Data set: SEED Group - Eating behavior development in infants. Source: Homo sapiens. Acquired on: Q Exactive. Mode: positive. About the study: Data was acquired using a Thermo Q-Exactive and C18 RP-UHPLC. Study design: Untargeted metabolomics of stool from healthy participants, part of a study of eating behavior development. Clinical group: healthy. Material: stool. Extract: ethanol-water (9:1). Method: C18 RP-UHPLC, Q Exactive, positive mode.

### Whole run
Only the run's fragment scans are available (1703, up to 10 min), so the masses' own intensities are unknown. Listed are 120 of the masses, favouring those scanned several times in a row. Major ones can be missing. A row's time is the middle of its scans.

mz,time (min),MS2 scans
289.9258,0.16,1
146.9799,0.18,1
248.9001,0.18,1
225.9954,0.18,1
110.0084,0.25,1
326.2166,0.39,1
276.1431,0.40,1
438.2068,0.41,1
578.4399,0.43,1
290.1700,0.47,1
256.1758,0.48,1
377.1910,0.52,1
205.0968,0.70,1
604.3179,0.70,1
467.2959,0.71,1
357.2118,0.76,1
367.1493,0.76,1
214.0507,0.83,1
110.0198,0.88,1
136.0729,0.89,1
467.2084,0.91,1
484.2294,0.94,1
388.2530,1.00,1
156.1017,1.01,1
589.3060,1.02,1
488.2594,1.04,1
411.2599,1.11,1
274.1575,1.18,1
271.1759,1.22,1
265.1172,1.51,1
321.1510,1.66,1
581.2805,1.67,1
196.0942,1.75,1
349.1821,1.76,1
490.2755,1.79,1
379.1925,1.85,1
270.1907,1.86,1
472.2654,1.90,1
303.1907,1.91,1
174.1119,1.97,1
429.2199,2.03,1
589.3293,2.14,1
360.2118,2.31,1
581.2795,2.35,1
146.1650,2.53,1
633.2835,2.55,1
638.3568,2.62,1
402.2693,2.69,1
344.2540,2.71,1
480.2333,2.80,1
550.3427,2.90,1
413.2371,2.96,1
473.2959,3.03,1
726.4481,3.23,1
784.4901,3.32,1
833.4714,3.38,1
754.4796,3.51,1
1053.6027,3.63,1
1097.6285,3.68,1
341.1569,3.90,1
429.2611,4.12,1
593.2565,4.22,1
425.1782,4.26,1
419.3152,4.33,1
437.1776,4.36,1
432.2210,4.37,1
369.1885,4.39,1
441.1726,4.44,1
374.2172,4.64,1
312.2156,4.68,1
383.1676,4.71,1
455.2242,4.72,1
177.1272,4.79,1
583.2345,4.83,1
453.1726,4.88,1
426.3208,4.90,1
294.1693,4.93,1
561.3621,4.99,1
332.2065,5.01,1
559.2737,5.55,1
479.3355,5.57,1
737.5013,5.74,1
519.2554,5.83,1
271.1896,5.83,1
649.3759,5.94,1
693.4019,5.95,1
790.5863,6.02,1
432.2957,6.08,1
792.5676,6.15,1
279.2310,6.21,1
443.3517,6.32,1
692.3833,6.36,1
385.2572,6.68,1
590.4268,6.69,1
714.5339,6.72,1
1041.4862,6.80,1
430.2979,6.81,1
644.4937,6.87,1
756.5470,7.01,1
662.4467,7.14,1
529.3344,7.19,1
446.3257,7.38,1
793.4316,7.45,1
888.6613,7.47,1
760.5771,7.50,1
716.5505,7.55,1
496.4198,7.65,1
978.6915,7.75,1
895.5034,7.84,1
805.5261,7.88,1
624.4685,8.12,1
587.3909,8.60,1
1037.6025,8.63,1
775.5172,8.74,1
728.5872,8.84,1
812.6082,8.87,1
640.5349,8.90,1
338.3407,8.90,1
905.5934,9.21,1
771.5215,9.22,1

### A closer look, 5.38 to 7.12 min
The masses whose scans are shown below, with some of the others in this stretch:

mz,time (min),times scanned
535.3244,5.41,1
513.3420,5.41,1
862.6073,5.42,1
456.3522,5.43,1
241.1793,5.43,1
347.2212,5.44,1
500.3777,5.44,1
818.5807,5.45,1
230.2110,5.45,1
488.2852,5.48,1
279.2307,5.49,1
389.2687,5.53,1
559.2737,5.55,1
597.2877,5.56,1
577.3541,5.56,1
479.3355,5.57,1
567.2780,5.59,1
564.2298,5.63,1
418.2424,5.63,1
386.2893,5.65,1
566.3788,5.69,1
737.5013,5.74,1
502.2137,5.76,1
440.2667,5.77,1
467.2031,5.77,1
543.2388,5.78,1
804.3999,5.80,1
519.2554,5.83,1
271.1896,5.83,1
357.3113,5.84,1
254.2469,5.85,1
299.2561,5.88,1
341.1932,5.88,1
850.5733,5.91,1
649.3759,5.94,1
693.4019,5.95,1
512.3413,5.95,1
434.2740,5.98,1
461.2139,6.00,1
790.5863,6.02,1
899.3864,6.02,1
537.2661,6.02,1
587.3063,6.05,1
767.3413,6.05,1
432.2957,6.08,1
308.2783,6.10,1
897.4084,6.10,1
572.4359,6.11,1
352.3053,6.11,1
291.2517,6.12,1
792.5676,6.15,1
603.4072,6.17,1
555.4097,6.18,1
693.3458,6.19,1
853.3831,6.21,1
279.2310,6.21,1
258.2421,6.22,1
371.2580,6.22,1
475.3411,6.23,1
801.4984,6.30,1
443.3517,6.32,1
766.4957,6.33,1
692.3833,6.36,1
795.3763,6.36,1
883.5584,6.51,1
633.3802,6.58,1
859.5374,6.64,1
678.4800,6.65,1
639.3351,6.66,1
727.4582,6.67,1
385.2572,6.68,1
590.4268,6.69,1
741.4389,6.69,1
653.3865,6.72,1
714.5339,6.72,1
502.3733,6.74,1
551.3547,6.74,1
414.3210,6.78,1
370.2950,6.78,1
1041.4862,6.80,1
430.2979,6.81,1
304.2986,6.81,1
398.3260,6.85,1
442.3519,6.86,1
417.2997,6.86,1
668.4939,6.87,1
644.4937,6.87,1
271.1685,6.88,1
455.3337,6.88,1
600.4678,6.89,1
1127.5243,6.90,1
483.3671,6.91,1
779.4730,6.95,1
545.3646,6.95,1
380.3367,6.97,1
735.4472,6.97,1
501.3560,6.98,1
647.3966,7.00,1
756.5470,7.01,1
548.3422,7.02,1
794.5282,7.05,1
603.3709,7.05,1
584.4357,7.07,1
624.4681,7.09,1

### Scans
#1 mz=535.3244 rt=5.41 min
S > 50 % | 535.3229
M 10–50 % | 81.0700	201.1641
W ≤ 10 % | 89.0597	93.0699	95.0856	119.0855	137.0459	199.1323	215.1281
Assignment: By mass alone: 119.0855 C9H11+, 95.0856 C7H11+, 93.0699 C7H9+, 89.0597 C4H9O2+, 81.0700 C6H9+. No formula scored well. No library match.

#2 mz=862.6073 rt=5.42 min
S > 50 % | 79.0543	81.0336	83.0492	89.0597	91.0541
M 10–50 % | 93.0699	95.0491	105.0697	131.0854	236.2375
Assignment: Likely formula C21H42O8 ([2M+NH4]+, ion C42H88NO16+). Another ion of the same compound would help confirm this. (p = 0.75).
Peaks: 79.0543 = C6H7+; 81.0336 = C5H5O+; 83.0492 = C5H7O+; 89.0597 = C4H9O2+; 91.0541 = C7H7+; 93.0699 = C7H9+; 95.0491 = C6H7O+; 105.0697 = C8H9+; 131.0854 = C10H11+; 236.2375 = C16H30N+

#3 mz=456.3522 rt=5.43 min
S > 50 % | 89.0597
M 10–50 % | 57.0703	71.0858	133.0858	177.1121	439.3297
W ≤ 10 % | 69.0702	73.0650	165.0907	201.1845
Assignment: Likely formula C22H46O8 ([M+NH4]+, ion C22H50NO8+). (p = 0.99).
Peaks: 57.0703 = C4H9+; 69.0702 = C5H9+; 71.0858 = C5H11+; 73.0650 = C4H9O+; 89.0597 = C4H9O2+; 165.0907 = C10H13O2+; 177.1121 = C8H17O4+; 201.1845 = C12H25O2+
Ranked candidates for C22H46O8 [M+NH4]+: CCCCCCCCOCCOCCOCCOCCOCCOCCOCCO 0.37; CCCCC(CC)COCCOCCOCCOCCOCCOCCOCCO 0.06; other 0.57

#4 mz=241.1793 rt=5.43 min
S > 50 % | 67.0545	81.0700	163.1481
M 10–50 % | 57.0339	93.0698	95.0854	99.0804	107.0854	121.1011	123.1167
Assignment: Composition C14H25O3+; not identified further. (p = 0.99).
Peaks: 57.0339 = C3H5O+; 67.0545 = C5H7+; 81.0700 = C6H9+; 93.0698 = C7H9+; 95.0854 = C7H11+; 99.0804 = C6H11O+; 107.0854 = C8H11+; 121.1011 = C9H13+; 123.1167 = C9H15+; 163.1481 = C12H19+ (C2H6O3 lost)

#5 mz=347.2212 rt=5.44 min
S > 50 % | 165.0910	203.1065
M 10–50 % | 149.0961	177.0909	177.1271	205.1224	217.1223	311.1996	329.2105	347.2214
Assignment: Likely formula C21H30O4 ([M+H]+, ion C21H31O4+). (p = 0.96).
Peaks: 149.0961 = C10H13O+; 165.0910 = C10H13O2+; 177.0909 = C11H13O2+; 177.1271 = C12H17O+; 203.1065 = C13H15O2+; 205.1224 = C13H17O2+; 217.1223 = C14H17O2+; 311.1996 = C21H27O2+ (2 H2O lost); 329.2105 = C21H29O3+ (H2O lost); 347.2214 = C21H31O4+ precursor
Ranked candidates for C21H30O4 [M+H]+: Cc1c(C)c2c(c(C)c1O)C=CC(C)(CCCC(C)CCC(=O)O)O2 (in silico) 0.13; other 0.87

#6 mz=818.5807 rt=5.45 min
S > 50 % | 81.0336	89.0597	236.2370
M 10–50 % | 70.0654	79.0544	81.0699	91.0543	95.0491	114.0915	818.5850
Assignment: By mass alone: 114.0915 C6H12NO+, 91.0543 C7H7+, 89.0597 C4H9O2+, 81.0699 C6H9+, 81.0336 C5H5O+, 79.0544 C6H7+, 70.0654 C4H8N+. No formula scored well. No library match.

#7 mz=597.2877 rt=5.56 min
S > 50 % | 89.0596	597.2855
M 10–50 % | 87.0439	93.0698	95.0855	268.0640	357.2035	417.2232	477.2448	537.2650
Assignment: Mass differences fit C2H4O2 to 537.2650, C6H12O6 to 417.2232. By mass alone: 95.0855 C7H11+, 93.0698 C7H9+, 89.0596 C4H9O2+, 87.0439 C4H7O2+. No formula scored well. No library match.

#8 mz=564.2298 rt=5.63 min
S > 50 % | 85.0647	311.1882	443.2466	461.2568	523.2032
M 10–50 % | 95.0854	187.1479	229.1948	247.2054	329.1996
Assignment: By mass alone: 95.0854 C7H11+. No formula scored well. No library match.

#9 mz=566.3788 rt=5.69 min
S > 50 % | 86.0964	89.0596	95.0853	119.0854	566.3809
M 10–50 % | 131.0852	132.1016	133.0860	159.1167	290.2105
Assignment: Formula candidates: C28H57NO8P+ 0.53; C30H52N3O7+ 0.45. If right, neutral C28H56NO8P, [M+H]+. Under C28H57NO8P+: assigned product ions: 290.2105 C18H28NO2+, 159.1167 C12H15+, 132.1016 C6H14NO2+, 131.0852 C10H11+, 119.0854 C9H11+, 95.0853 C7H11+, 86.0964 C5H12N+. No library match.

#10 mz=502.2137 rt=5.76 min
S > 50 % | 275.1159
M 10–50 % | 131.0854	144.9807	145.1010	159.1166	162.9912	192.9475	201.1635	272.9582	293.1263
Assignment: By mass alone: 159.1166 C12H15+, 145.1010 C11H13+, 131.0854 C10H11+. No formula scored well. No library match.

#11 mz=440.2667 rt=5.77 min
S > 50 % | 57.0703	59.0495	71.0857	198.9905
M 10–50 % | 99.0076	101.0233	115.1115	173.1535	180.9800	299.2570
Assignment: [M+NH4]+ of C20H38O7S. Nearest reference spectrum Docusate, CCCCC(CC)COC(=O)CC(C(=O)OCC(CC)CCCC)S(=O)(=O)O; the fit is partial, so an isomer is as likely.
Peaks: 57.0703 = C4H9+; 71.0857 = C5H11+; 99.0076 = C4H3O3+; 101.0233 = C4H5O3+; 180.9800 = C4H5O6S+; 198.9905 = C4H7O7S+

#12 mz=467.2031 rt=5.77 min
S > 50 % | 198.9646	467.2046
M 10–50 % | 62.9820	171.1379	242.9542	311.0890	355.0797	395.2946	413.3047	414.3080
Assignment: Appears at about the same time as scan 11, and the two masses fit one molecule, C20H38O7S, as [M+NH4]+ there and [M+2Na-H]+ here. Going by this scan only: Formula candidates: C20H36O10P+ 0.13. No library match.

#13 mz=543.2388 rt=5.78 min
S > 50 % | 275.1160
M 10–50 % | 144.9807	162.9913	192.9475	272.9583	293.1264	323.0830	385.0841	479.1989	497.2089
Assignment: No formula scored well. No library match.

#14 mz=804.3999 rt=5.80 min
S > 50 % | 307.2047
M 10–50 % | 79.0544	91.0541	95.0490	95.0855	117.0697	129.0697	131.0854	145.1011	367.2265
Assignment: By mass alone: 145.1011 C11H13+, 131.0854 C10H11+, 129.0697 C10H9+, 117.0697 C9H9+, 95.0855 C7H11+, 91.0541 C7H7+, 79.0544 C6H7+. No formula scored well. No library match.

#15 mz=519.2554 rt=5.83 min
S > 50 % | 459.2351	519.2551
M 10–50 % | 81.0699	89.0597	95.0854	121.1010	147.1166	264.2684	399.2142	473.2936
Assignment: Mass differences fit C2H4O2 to 459.2351. By mass alone: 147.1166 C11H15+, 121.1010 C9H13+, 95.0854 C7H11+, 89.0597 C4H9O2+, 81.0699 C6H9+. No formula scored well. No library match.

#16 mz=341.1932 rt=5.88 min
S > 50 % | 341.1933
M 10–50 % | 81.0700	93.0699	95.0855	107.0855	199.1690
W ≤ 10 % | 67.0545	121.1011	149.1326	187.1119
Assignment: By mass alone: 149.1326 C11H17+, 121.1011 C9H13+, 107.0855 C8H11+, 95.0855 C7H11+, 93.0699 C7H9+, 81.0700 C6H9+, 67.0545 C5H7+. No formula scored well. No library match.

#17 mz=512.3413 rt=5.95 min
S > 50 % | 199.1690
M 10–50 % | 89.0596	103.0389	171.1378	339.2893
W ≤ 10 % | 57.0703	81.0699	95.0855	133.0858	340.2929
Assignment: Likely formula C24H46O10 ([M+NH4]+, ion C24H50NO10+). (p = 0.99).
Peaks: 57.0703 = C4H9+; 81.0699 = C6H9+; 89.0596 = C4H9O2+; 95.0855 = C7H11+; 103.0389 = C4H7O3+; 171.1378 = C10H19O2+; 199.1690 = C12H23O2+; 339.2893 = C21H39O3+
Ranked candidates for C24H46O10 [M+NH4]+: CCCCCCCCCC(=O)OCCOCCOCCOCCOCCOCCOCC(=O)O 0.17; CCCCCCCCCC(=O)OCCOCC(OCCO)C1OCC(OCCO)C1OCCO (in silico) 0.09; other 0.74

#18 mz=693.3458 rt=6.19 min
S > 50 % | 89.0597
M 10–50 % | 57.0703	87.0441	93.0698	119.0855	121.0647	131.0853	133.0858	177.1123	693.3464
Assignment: Formula candidates: C36H53O13+ 0.54. If right, neutral C36H52O13, [M+H]+. Under C36H53O13+: fragments: 177.1123 C8H17O4+, 131.0853 C10H11+, 121.0647 C8H9O+, 119.0855 C9H11+, 93.0698 C7H9+, 89.0597 C4H9O2+, 87.0441 C4H7O2+, 57.0703 C4H9+. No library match.

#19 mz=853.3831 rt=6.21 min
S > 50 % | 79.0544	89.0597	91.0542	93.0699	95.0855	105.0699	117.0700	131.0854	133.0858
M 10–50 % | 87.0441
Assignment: By mass alone: 131.0854 C10H11+, 117.0700 C9H9+, 105.0699 C8H9+, 95.0855 C7H11+, 93.0699 C7H9+, 91.0542 C7H7+, 89.0597 C4H9O2+, 87.0441 C4H7O2+, 79.0544 C6H7+. No formula scored well. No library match.

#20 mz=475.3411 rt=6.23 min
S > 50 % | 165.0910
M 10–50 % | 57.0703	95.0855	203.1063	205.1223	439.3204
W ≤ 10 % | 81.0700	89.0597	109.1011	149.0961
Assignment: Likely formula C29H46O5 ([M+H]+, ion C29H47O5+). (p = 0.83). Class: Prenol lipids.
Peaks: 57.0703 = C4H9+; 81.0700 = C6H9+; 95.0855 = C7H11+; 109.1011 = C8H13+; 149.0961 = C10H13O+; 165.0910 = C10H13O2+; 203.1063 = C13H15O2+; 205.1223 = C13H17O2+; 439.3204 = C29H43O3+ (2 H2O lost)

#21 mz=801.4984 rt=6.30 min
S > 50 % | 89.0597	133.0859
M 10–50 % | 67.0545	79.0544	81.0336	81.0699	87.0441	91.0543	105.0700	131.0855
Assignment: By mass alone: 131.0855 C10H11+, 105.0700 C8H9+, 91.0543 C7H7+, 89.0597 C4H9O2+, 87.0441 C4H7O2+, 81.0699 C6H9+, 81.0336 C5H5O+, 79.0544 C6H7+, 67.0545 C5H7+. No formula scored well. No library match.

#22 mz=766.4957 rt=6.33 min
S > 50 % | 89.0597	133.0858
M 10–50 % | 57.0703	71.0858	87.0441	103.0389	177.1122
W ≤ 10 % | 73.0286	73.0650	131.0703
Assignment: Likely formula C38H68O14 ([M+NH4]+, ion C38H72NO14+). A better scan would help confirm this. (p = 0.78).
Peaks: 57.0703 = C4H9+; 71.0858 = C5H11+; 73.0286 = C3H5O2+; 73.0650 = C4H9O+; 87.0441 = C4H7O2+; 89.0597 = C4H9O2+; 103.0389 = C4H7O3+; 131.0703 = C6H11O3+; 177.1122 = C8H17O4+
Ranked candidates for C38H68O14 [M+NH4]+: CCCCCCCCc1ccc(OCCOCCOCCOCCOCCOCCOCCOCCOCCOCCOCCOCC(=O)O)cc1 0.12; CC(C)(C)CC(C)(C)c1ccc(OCCOCCOCCOCCOCCOCCOCCOCCOCCOCCOCCOCC(=O)O)cc1 (in silico) 0.12; other 0.76

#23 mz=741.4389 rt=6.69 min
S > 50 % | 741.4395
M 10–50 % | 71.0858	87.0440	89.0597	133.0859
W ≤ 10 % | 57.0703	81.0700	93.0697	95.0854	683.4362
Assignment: Likely formula C37H66O13 ([M+Na]+, ion C37H66NaO13+). A better scan would help confirm this. (p = 0.86).
Peaks: 57.0703 = C4H9+; 71.0858 = C5H11+; 81.0700 = C6H9+; 87.0440 = C4H7O2+; 89.0597 = C4H9O2+; 93.0697 = C7H9+; 95.0854 = C7H11+; 741.4395 = C37H66NaO13+ precursor
Ranked candidates for C37H66O13 [M+Na]+: CCCCCCCCCc1ccc(OCCOCCOCCOCCOCCOCCOCCOCCOCCOCCOCC(=O)O)cc1 0.36; CCC(C)CCC(CC)c1ccc(OCCOCCOCCOCCOCCOCCOCCOCCOCCOCCOCC(=O)O)cc1 0.04; other 0.60

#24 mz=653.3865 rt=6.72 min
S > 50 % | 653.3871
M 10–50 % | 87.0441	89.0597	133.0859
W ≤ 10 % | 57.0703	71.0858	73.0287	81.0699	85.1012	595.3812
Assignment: Likely formula C33H58O11 ([M+Na]+, ion C33H58NaO11+). (p = 0.96).
Peaks: 57.0703 = C4H9+; 71.0858 = C5H11+; 73.0287 = C3H5O2+; 81.0699 = C6H9+; 85.1012 = C6H13+; 87.0441 = C4H7O2+; 89.0597 = C4H9O2+; 653.3871 = C33H58NaO11+ precursor

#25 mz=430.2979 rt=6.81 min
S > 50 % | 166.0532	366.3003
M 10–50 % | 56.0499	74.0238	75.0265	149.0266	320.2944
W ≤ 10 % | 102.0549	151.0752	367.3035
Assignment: Likely formula C23H43NO4S ([M+H]+, ion C23H44NO4S+). (p = 0.98).
Peaks: 56.0499 = C3H6N+; 74.0238 = C2H4NO2+; 75.0265 = C3H7S+; 102.0549 = C4H8NO2+; 149.0266 = C5H9O3S+; 151.0752 = C9H11O2+; 166.0532 = C5H12NO3S+; 320.2944 = C21H38NO+; 366.3003 = C22H40NO3+ (CH4OS lost)

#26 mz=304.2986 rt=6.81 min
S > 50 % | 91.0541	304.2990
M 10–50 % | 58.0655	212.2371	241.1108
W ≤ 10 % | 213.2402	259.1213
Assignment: Benzododecinium, CCCCCCCCCCCC[N+](C)(C)Cc1ccccc1 or a close isomer (C21H38N, [M]+). (p = 0.95).
Peaks: 58.0655 = C3H8N+; 91.0541 = C7H7+; 212.2371 = C14H30N+ (C7H8 lost); 304.2990 = C21H38N+ precursor

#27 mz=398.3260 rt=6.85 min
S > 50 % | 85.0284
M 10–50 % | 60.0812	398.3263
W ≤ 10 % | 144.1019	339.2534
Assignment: Fragments are those of a acylcarnitine. Mass fits CAR 16:1, C23H43NO4, as [M+H]+.
Peaks: 60.0812 = C3H10N+; 85.0284 = C4H5O2+; 339.2534 = C20H35O4+ (C3H9N lost); 398.3263 = C23H44NO4+ precursor

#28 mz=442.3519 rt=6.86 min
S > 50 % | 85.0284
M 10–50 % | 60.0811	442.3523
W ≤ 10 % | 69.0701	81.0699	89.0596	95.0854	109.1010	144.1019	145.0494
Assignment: Level 3: CAR 18:1;O | C25H47NO5 | [M+H]+.
Peaks: 60.0811 = C3H10N+; 69.0701 = C5H9+; 81.0699 = C6H9+; 85.0284 = C4H5O2+; 95.0854 = C7H11+; 109.1010 = C8H13+; 144.1019 = C7H14NO2+; 145.0494 = C6H9O4+; 442.3523 = C25H48NO5+ precursor

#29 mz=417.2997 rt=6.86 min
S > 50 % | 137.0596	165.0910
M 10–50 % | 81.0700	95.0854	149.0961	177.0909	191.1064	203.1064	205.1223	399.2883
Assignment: Tentative composition C26H41O4+. (p = 0.76).
Peaks: 81.0700 = C6H9+; 95.0854 = C7H11+; 137.0596 = C8H9O2+; 149.0961 = C10H13O+; 165.0910 = C10H13O2+; 177.0909 = C11H13O2+; 191.1064 = C12H15O2+; 203.1064 = C13H15O2+; 205.1223 = C13H17O2+; 399.2883 = C26H39O3+ (H2O lost)

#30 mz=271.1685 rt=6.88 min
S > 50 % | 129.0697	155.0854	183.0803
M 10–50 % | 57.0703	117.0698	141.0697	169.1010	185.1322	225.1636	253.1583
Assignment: Composition C18H23O2+; not identified further. (p = 0.99).
Peaks: 57.0703 = C4H9+; 117.0698 = C9H9+; 129.0697 = C10H9+; 141.0697 = C11H9+; 155.0854 = C12H11+; 169.1010 = C13H13+; 183.0803 = C13H11O+ (C5H12O lost); 185.1322 = C14H17+ (C4H6O2 lost); 225.1636 = C17H21+ (CH2O2 lost); 253.1583 = C18H21O+ (H2O lost)

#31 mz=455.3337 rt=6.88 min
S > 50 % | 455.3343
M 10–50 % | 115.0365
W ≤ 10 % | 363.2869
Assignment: Likely formula C24H48O6 ([M+Na]+, ion C24H48NaO6+). (p = 0.97).
Peaks: 115.0365 = C3H8NaO3+; 455.3343 = C24H48NaO6+ precursor

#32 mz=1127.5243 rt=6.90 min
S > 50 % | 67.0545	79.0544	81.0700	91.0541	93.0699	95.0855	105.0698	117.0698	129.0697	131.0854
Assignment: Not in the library, but it fragments like isoescin Ib (CC=C(C)C(=O)OC1C(O)C2(COC(C)=O)C(O)CC3(C)C(=CCC4C5(C)CCC(OC6OC(C(=O)O)C(OC7OC(CO)C(O)C(O)C7O)C(O)C6OC6OC(CO)C(O)C(O)C6O)C(C)(CO)C5CCC43C)C2CC1(C)C) offset by -4.0313 = -H4. 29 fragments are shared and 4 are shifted. That gives C55H82O24 ([M+H]+). The formula is firmer than the structure.
Peaks: 67.0545 = C5H7+; 79.0544 = C6H7+; 81.0700 = C6H9+; 91.0541 = C7H7+; 93.0699 = C7H9+; 95.0855 = C7H11+; 105.0698 = C8H9+; 117.0698 = C9H9+; 129.0697 = C10H9+; 131.0854 = C10H11+

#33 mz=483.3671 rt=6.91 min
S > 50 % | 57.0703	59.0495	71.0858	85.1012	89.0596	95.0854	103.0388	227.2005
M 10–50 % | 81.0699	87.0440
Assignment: Level 4: C28H50O6 | [M+H]+.
Peaks: 57.0703 = C4H9+; 59.0495 = C3H7O+; 71.0858 = C5H11+; 81.0699 = C6H9+; 85.1012 = C6H13+; 87.0440 = C4H7O2+; 95.0854 = C7H11+; 103.0388 = C4H7O3+; 227.2005 = C14H27O2+

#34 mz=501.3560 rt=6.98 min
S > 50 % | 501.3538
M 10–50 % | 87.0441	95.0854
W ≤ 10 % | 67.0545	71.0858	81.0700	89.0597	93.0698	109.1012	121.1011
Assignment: Tentative composition C31H49O5+. (p = 0.61).
Peaks: 67.0545 = C5H7+; 71.0858 = C5H11+; 81.0700 = C6H9+; 87.0441 = C4H7O2+; 93.0698 = C7H9+; 95.0854 = C7H11+; 109.1012 = C8H13+; 121.1011 = C9H13+; 501.3538 = C31H49O5+ precursor

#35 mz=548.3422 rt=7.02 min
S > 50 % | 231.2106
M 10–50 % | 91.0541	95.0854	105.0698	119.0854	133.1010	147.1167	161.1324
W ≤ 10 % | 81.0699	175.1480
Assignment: Tentative composition C27H50NO10+. (p = 0.56).
Peaks: 81.0699 = C6H9+; 91.0541 = C7H7+; 95.0854 = C7H11+; 105.0698 = C8H9+; 119.0854 = C9H11+; 147.1167 = C11H15+; 161.1324 = C12H17+; 175.1480 = C13H19+; 231.2106 = C17H27+

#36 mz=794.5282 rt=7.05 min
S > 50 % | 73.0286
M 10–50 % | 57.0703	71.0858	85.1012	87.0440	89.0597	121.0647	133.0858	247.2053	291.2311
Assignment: Tentatively CCCCCCCCCc1ccc(OCCOCCOCCOCCOCCOCCOCCOCCOCCOCCOCCOCCC(=O)O)cc1 or a related isomer (C40H72O14, [M+NH4]+). (p = 0.51).
Peaks: 57.0703 = C4H9+; 71.0858 = C5H11+; 73.0286 = C3H5O2+; 85.1012 = C6H13+; 87.0440 = C4H7O2+; 89.0597 = C4H9O2+; 121.0647 = C8H9O+; 247.2053 = C17H27O+; 291.2311 = C19H31O2+
Ranked candidates for C40H72O14 [M+NH4]+: CCCCCCCCCc1ccc(OCCOCCOCCOCCOCCOCCOCCOCCOCCOCCOCCOCCC(=O)O)cc1 0.20; CCCCCCCCCc1ccc(OCCOCCOCCOCCOCCOCCOCCOCCOCCOCCOCCOCC(=O)OC)cc1 0.05; CCCCCCCCCc1ccc(OCCOCCOCCOCCOCCOCCOCCOCCOCCOCCOCCOCCOC=O)cc1 (in silico) 0.03; other 0.72

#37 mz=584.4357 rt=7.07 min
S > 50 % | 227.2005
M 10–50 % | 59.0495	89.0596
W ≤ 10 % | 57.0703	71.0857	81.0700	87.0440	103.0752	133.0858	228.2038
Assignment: Likely formula C29H58O10 ([M+NH4]+, ion C29H62NO10+). (p = 0.98).
Peaks: 57.0703 = C4H9+; 59.0495 = C3H7O+; 71.0857 = C5H11+; 81.0700 = C6H9+; 87.0440 = C4H7O2+; 89.0596 = C4H9O2+; 103.0752 = C5H11O2+; 227.2005 = C14H27O2+
Ranked candidates for C29H58O10 [M+NH4]+: CCCCCCCCCCCC(=O)OCCOCCOCCOCCOCCOCCOCCOCCOC 0.44; CCCCCCCCCCCC1OCC(COCCOCCOCCOCCOCCOCCOCCO)O1 0.04; other 0.52

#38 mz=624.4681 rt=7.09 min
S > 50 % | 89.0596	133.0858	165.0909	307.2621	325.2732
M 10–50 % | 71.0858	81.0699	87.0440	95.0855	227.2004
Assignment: Likely formula C32H62O10 ([M+NH4]+, ion C32H66NO10+). (p = 0.92).
Peaks: 71.0858 = C5H11+; 81.0699 = C6H9+; 87.0440 = C4H7O2+; 89.0596 = C4H9O2+; 95.0855 = C7H11+; 165.0909 = C10H13O2+; 227.2004 = C14H27O2+; 307.2621 = C20H35O2+; 325.2732 = C20H37O3+
Ranked candidates for C32H62O10 [M+NH4]+: CCCCCCC(O)CC=CCCCCCCCC(=O)OCCOCCOCCOCCOCCOCCOCCO (in silico) 0.10; other 0.90

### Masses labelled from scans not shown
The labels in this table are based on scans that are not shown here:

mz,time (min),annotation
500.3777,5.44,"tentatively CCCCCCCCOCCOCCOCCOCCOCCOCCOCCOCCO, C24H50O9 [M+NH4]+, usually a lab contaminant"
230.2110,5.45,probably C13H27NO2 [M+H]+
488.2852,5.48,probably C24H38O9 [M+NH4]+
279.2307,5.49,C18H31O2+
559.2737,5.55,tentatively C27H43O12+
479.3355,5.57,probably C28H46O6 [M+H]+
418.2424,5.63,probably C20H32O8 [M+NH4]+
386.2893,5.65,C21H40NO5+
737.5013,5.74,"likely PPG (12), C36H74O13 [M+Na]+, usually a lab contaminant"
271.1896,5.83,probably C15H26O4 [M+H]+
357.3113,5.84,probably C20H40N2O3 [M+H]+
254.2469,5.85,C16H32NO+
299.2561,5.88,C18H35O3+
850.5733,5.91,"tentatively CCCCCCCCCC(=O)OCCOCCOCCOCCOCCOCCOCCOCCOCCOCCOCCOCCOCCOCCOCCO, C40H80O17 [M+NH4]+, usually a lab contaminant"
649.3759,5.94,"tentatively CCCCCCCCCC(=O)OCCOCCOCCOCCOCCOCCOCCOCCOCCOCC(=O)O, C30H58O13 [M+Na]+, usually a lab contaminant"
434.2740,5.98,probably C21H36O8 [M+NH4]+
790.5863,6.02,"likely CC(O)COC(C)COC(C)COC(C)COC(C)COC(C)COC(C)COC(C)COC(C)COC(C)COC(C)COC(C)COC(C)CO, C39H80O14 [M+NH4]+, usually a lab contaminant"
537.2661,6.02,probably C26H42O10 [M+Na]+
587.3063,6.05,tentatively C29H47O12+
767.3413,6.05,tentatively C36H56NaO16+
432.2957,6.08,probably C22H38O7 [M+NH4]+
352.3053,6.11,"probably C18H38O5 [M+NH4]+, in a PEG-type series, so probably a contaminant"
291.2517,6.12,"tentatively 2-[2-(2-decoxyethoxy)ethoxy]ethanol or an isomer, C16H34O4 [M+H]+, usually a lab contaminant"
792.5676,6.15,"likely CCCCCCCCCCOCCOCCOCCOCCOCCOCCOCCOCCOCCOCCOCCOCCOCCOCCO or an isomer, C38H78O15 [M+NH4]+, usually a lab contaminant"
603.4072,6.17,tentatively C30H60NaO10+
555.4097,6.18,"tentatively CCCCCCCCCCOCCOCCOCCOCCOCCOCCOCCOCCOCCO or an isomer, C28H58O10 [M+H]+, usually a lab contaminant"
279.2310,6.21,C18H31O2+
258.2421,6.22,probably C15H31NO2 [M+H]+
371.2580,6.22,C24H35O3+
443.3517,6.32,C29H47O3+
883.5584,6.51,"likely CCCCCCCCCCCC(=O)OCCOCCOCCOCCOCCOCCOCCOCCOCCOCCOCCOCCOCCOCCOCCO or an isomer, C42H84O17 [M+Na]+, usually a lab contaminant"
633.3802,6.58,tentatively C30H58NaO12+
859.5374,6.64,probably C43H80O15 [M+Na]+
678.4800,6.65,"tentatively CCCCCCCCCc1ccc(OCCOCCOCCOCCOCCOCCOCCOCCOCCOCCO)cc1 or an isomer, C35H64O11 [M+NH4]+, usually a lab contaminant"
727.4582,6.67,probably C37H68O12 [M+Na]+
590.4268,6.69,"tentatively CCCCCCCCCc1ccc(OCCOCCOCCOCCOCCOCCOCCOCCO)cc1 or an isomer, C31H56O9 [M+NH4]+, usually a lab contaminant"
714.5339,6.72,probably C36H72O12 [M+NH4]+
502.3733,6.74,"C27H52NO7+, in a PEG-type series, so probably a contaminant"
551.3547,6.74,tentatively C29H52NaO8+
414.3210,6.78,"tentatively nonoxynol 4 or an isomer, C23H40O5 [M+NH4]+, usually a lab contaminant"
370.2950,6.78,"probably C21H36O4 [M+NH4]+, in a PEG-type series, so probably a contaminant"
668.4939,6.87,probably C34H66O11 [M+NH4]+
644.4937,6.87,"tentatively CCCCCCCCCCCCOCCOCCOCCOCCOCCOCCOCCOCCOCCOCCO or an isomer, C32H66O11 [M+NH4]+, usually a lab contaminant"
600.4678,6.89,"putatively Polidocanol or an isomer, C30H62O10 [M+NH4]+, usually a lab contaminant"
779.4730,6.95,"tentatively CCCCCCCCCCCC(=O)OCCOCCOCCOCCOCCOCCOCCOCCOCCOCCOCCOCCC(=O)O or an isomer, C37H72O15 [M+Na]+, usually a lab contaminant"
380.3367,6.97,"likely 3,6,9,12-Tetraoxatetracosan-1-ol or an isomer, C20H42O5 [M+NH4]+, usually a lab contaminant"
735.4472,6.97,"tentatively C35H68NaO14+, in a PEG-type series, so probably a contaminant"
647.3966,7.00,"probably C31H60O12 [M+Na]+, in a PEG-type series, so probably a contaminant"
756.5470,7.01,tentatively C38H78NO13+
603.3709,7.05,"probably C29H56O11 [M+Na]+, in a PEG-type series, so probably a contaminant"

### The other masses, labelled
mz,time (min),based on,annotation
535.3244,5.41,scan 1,unlabelled
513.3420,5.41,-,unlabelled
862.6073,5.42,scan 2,probably C21H42O8 [2M+NH4]+
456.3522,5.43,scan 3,probably C22H46O8 [M+NH4]+
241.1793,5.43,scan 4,C14H25O3+
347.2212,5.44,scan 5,probably C21H30O4 [M+H]+
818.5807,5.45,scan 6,unlabelled
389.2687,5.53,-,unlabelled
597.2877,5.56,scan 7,unlabelled
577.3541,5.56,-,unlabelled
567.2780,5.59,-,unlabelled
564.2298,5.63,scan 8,unlabelled
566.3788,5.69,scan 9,unlabelled
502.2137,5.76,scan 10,unlabelled
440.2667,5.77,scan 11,"tentatively Docusate or an isomer, C20H38O7S [M+NH4]+, usually a lab contaminant"
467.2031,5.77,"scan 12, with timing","probably [M+2Na-H]+ of the molecule that gives 440.2667 (tentatively Docusate or an isomer), usually a lab contaminant"
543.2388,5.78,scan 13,unlabelled
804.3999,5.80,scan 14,unlabelled
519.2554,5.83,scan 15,unlabelled
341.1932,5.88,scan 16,unlabelled
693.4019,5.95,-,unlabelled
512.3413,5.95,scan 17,probably C24H46O10 [M+NH4]+
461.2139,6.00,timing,probably [M+2Na-H]+ of the molecule that gives 434.2740 (C21H36O8)
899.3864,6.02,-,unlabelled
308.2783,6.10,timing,"probably [M+NH4]+ of the molecule that gives 291.2517 (tentatively 2-[2-(2-decoxyethoxy)ethoxy]ethanol or an isomer), usually a lab contaminant"
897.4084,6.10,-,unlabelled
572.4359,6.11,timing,"probably [M+NH4]+ of the molecule that gives 555.4097 (tentatively CCCCCCCCCCOCCOCCOCCOCCOCCOCCOCCOCCOCCO or an isomer), usually a lab contaminant"
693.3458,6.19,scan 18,unlabelled
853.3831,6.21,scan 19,unlabelled
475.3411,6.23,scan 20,probably C29H46O5 [M+H]+
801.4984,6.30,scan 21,unlabelled
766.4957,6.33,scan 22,probably C38H68O14 [M+NH4]+
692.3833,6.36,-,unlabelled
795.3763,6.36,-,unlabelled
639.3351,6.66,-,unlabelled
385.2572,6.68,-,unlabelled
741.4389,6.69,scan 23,probably C37H66O13 [M+Na]+
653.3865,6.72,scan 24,probably C33H58O11 [M+Na]+
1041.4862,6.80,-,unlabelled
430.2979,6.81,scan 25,probably C23H43NO4S [M+H]+
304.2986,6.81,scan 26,"Benzododecinium or an isomer, C21H38N [M]+, usually a lab contaminant"
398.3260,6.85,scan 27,"CAR 16:1, C23H43NO4 [M+H]+"
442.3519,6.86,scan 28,"CAR 18:1;O, C25H47NO5 [M+H]+"
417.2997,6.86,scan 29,tentatively C26H41O4+
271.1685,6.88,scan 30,C18H23O2+
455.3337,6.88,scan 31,probably C24H48O6 [M+Na]+
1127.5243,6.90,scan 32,probably C55H82O24 [M+H]+
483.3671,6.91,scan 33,probably C28H50O6 [M+H]+
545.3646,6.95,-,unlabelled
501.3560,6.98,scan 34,tentatively C31H49O5+
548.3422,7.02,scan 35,tentatively C27H50NO10+
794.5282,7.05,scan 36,"tentatively CCCCCCCCCc1ccc(OCCOCCOCCOCCOCCOCCOCCOCCOCCOCCOCCOCCC(=O)O)cc1 or an isomer, C40H72O14 [M+NH4]+, usually a lab contaminant"
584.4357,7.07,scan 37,probably C29H58O10 [M+NH4]+
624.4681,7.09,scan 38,probably C32H62O10 [M+NH4]+

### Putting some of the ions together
- At 5.77 min, 2 masses probably come from one molecule, tentatively Docusate or an isomer (C20H38O7S), usually a lab contaminant: 440.2667 [M+NH4]+ and 467.2031 [M+2Na-H]+.
- At 5.98 min, 2 masses probably come from one molecule, C21H36O8: 434.2740 [M+NH4]+ and 461.2139 [M+2Na-H]+.
- At 6.12 min, 2 masses probably come from one molecule, tentatively 2-[2-(2-decoxyethoxy)ethoxy]ethanol or an isomer (C16H34O4), usually a lab contaminant: 291.2517 [M+H]+ and 308.2783 [M+NH4]+.
- At 6.18 min, 2 masses probably come from one molecule, tentatively CCCCCCCCCCOCCOCCOCCOCCOCCOCCOCCOCCOCCO or an isomer (C28H58O10), usually a lab contaminant: 555.4097 [M+H]+ and 572.4359 [M+NH4]+.